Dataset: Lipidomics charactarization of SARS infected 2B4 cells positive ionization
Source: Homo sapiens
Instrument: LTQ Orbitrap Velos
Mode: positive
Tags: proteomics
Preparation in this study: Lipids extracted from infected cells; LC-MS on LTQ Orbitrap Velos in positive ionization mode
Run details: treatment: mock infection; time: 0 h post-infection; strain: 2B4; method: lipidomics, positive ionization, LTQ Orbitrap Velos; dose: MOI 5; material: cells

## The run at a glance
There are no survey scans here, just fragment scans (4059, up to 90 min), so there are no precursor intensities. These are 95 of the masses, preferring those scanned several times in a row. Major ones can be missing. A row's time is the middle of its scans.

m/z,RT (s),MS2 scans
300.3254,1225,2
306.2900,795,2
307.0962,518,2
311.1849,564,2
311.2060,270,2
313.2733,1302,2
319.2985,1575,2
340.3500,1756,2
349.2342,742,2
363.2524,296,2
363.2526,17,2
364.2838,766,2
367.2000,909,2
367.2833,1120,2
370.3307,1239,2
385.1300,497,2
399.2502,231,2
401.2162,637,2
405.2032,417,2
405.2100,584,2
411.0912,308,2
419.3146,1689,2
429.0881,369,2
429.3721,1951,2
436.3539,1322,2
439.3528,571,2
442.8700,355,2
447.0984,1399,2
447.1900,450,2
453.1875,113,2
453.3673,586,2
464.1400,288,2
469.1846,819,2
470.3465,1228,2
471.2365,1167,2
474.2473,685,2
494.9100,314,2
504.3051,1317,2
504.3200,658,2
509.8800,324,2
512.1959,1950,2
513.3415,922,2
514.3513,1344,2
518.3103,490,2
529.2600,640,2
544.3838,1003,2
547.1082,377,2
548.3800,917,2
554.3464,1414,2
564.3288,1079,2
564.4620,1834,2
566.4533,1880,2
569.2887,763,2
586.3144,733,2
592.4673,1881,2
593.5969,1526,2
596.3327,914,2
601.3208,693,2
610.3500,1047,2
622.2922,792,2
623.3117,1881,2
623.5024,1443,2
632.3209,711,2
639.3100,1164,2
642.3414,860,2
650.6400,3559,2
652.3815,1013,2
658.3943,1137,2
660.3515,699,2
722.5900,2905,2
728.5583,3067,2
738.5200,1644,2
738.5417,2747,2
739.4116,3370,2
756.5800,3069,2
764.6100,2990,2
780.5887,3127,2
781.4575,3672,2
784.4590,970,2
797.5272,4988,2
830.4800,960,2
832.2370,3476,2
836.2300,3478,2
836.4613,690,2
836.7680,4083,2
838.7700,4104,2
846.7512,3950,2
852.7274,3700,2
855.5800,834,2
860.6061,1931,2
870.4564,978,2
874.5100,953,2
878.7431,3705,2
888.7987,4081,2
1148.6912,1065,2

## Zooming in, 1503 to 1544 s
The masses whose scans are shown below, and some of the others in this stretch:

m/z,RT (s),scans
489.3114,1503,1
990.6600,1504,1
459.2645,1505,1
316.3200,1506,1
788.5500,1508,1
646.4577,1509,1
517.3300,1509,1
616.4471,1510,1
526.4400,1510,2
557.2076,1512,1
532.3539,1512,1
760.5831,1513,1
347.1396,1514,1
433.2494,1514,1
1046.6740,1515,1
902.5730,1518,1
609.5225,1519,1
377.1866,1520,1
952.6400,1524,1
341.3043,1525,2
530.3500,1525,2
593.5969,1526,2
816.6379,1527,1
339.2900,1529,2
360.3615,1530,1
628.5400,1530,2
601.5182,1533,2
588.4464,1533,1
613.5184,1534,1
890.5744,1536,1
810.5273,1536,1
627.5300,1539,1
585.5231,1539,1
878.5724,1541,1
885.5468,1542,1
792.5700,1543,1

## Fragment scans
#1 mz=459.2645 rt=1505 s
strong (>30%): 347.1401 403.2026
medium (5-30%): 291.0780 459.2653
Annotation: Best ion formula, uncertain: C27H40O4P+. Confidence 0.54.
Fragment ions:
- 291.0780 = C15H16O4P+
- 347.1401 = C19H24O4P+
- 403.2026 = C23H32O4P+ (C4H8 lost)
- 459.2653 = C27H40O4P+ precursor

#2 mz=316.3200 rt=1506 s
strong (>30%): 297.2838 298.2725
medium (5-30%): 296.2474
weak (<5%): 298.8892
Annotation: Best ion formula, uncertain: C19H42NO2+. Some main peaks are unassigned, so the spectrum may be mixed.

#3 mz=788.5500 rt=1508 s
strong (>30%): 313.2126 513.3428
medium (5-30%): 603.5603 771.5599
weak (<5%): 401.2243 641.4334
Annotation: Best ion formula, uncertain: C42H78NO12+. A better scan would help confirm this.

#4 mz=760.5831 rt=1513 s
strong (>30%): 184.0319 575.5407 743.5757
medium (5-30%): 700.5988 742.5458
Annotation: Best ion formula, uncertain: C42H83NO8P+. A better scan would help confirm this.

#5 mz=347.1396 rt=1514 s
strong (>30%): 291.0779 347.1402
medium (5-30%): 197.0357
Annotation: Neutral losses: C4H8 to 291.0779. Formula candidates: C19H24O4P+, score 0.71. Top candidate: [M+H]+ of C19H23O4P. Under C19H24O4P+: fragment formulas: 291.0779 C15H16O4P+, 197.0357 C9H10O3P+. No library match.

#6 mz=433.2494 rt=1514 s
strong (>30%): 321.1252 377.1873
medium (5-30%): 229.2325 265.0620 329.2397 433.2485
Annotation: Ion C25H38O4P+, likely [M+H]+ of C25H37O4P; structure open. Confidence 0.84.
Fragment ions:
- 265.0620 = C13H14O4P+
- 321.1252 = C17H22O4P+
- 377.1873 = C21H30O4P+ (C4H8 lost)
- 433.2485 = C25H38O4P+ precursor

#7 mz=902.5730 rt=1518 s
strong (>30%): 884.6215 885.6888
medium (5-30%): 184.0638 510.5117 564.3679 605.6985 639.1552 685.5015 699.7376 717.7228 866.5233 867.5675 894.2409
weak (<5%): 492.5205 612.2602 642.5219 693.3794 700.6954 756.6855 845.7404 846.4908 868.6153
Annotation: Best ion formula, uncertain: C47H85NO13P+. Some main peaks are unassigned, so the spectrum may be mixed.

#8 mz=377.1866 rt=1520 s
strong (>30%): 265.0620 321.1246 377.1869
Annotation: Best ion formula, uncertain: C21H30O4P+. Confidence 0.65. Class: Organic phosphoric acids and derivatives.
Fragment ions:
- 265.0620 = C13H14O4P+
- 321.1246 = C17H22O4P+ (C4H8 lost)
- 377.1869 = C21H30O4P+ precursor
Structure candidates for C21H29O4P [M+H]+, most likely first:
- 0.21 bis(4-tert-butylphenyl) methyl phosphate, COP(=O)(Oc1ccc(C(C)(C)C)cc1)Oc1ccc(C(C)(C)C)cc1
- 0.04 bis(2-tert-butylphenyl) methyl phosphate, COP(=O)(Oc1ccccc1C(C)(C)C)Oc1ccccc1C(C)(C)C
- 0.75 none of these

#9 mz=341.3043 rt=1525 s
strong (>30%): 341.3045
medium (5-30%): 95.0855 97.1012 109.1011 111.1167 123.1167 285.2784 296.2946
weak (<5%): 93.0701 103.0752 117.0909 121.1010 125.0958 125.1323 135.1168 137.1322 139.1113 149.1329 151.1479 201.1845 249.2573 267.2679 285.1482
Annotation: Tentatively the lipid MG 18:0 (C21H42O4, [M+H-H2O]+). Confidence 0.62.
Fragment ions:
- 93.0701 = C7H9+
- 95.0855 = C7H11+
- 97.1012 = C7H13+
- 103.0752 = C5H11O2+
- 109.1011 = C8H13+
- 111.1167 = C8H15+
- 117.0909 = C6H13O2+
- 121.1010 = C9H13+
- 123.1167 = C9H15+
- 125.0958 = C8H13O+
- 125.1323 = C9H17+
- 135.1168 = C10H15+
- 137.1322 = C10H17+
- 139.1113 = C9H15O+
- 149.1329 = C11H17+
- 151.1479 = C11H19+
- 201.1845 = C12H25O2+
- 249.2573 = C18H33+ (C3H8O3 lost)
- 267.2679 = C18H35O+ (C3H6O2 lost)
- 285.2784 = C18H37O2+ (C3H4O lost)
- 341.3045 = C21H41O3+ precursor

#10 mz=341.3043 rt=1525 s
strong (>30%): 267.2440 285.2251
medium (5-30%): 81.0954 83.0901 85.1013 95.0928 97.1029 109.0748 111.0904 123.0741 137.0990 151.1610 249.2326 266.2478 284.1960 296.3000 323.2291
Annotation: Composition C21H41O3+; not identified further. A better scan would help confirm this. Some main peaks are unassigned, so the spectrum may be mixed.

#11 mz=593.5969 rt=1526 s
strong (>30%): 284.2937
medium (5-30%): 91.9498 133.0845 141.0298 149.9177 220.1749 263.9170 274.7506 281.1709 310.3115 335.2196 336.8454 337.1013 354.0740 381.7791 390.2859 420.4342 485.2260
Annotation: Best ion formula, uncertain: C38H77N2O2+.

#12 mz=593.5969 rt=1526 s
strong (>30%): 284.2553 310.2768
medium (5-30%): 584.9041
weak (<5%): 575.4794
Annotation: Best ion formula, uncertain: C38H77N2O2+. A better scan would help confirm this.

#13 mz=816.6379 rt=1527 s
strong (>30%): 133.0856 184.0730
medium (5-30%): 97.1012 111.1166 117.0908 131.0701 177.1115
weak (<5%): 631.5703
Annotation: Low-mass fragments fit 133.0856 C6H13O3+, 131.0701 C6H11O3+, 117.0908 C6H13O2+, 111.1166 C8H15+, 97.1012 C7H13+. Formula: undetermined. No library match.

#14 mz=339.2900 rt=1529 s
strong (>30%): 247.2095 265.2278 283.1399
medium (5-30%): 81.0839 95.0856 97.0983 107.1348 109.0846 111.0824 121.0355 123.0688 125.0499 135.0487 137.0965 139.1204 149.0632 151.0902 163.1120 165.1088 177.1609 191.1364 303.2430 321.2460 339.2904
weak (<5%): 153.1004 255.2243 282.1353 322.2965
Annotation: Best ion formula, uncertain: C21H39O3+. A better scan would help confirm this. Some main peaks are unassigned, so the spectrum may be mixed.

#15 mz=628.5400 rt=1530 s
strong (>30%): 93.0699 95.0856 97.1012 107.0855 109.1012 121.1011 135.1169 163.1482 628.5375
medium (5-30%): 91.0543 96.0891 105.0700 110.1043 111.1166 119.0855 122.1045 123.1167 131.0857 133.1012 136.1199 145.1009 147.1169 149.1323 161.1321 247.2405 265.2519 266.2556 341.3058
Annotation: Low-mass fragments fit 163.1482 C12H19+, 161.1321 C12H17+, 149.1323 C11H17+, 147.1169 C11H15+, 145.1009 C11H13+, 135.1169 C10H15+, 133.1012 C10H13+, 131.0857 C10H11+, 123.1167 C9H15+, 121.1011 C9H13+, 119.0855 C9H11+, 111.1166 C8H15+, 109.1012 C8H13+, 107.0855 C8H11+, 105.0700 C8H9+, 97.1012 C7H13+, 95.0856 C7H11+, 93.0699 C7H9+, 91.0543 C7H7+. Formula candidates: C39H70N3O3+, score 0.22. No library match.

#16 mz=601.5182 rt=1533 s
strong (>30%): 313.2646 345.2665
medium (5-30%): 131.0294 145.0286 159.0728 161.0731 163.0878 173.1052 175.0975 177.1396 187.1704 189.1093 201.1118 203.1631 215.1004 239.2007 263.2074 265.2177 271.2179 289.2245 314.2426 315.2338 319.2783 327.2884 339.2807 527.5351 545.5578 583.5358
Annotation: Best ion formula, uncertain: C39H69O4+. A better scan would help confirm this. Some main peaks are unassigned, so the spectrum may be mixed.

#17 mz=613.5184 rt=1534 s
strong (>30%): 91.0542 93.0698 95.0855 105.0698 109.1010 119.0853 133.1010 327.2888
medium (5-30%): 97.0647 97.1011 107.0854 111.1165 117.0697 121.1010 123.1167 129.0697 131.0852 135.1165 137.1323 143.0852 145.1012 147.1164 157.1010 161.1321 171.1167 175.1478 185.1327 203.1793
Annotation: Best ion formula, uncertain: C40H69O4+.
Fragment ions:
- 91.0542 = C7H7+
- 93.0698 = C7H9+
- 95.0855 = C7H11+
- 97.0647 = C6H9O+
- 97.1011 = C7H13+
- 105.0698 = C8H9+
- 107.0854 = C8H11+
- 109.1010 = C8H13+
- 111.1165 = C8H15+
- 117.0697 = C9H9+
- 119.0853 = C9H11+
- 121.1010 = C9H13+
- 123.1167 = C9H15+
- 129.0697 = C10H9+
- 131.0852 = C10H11+
- 133.1010 = C10H13+
- 135.1165 = C10H15+
- 137.1323 = C10H17+
- 143.0852 = C11H11+
- 145.1012 = C11H13+
- 147.1164 = C11H15+
- 157.1010 = C12H13+
- 161.1321 = C12H17+
- 171.1167 = C13H15+
- 175.1478 = C13H19+
- 185.1327 = C14H17+
- 203.1793 = C15H23+
- 327.2888 = C20H39O3+

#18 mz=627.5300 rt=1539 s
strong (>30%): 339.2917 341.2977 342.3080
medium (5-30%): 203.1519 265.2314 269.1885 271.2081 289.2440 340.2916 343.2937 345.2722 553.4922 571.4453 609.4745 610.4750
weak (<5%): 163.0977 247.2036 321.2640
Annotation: Best ion formula, uncertain: C41H71O4+. A better scan would help confirm this. Some main peaks are unassigned, so the spectrum may be mixed.

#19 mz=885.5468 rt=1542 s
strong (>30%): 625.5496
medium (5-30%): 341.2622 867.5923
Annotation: Best ion formula, uncertain: C47H82O13P+. A better scan would help confirm this.

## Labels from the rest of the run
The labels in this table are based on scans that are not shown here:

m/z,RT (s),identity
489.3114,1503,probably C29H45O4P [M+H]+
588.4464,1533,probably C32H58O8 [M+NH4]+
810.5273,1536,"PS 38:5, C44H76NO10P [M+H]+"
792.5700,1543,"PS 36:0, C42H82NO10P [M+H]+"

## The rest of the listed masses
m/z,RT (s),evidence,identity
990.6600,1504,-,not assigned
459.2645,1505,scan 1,tentatively C27H40O4P+
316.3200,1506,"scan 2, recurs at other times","tentatively C19H42NO2+ (the spectrum may be mixed) (perhaps background, or a peak's tail)"
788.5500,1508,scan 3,tentatively C42H78NO12+
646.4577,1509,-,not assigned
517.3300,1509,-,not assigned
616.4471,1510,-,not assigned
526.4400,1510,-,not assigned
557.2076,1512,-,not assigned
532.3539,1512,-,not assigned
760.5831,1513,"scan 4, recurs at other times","tentatively C42H83NO8P+ (perhaps background, or a peak's tail)"
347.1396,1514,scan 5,not assigned
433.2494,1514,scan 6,probably C25H37O4P [M+H]+
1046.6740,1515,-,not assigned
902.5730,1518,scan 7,tentatively C47H85NO13P+ (the spectrum may be mixed)
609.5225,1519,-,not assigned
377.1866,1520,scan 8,tentatively C21H30O4P+
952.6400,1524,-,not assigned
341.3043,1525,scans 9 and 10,"tentatively MG 18:0, C21H42O4 [M+H-H2O]+"
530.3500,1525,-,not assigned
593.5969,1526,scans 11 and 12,tentatively C38H77N2O2+
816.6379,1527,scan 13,not assigned
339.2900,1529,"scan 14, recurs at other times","tentatively C21H39O3+ (the spectrum may be mixed) (perhaps background, or a peak's tail)"
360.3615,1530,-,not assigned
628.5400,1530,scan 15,not assigned
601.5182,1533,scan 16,tentatively C39H69O4+ (the spectrum may be mixed)
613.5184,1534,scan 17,tentatively C40H69O4+
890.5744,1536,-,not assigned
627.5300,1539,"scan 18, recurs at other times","tentatively C41H71O4+ (the spectrum may be mixed) (perhaps background, or a peak's tail)"
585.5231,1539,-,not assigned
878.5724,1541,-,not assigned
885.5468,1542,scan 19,tentatively C47H82O13P+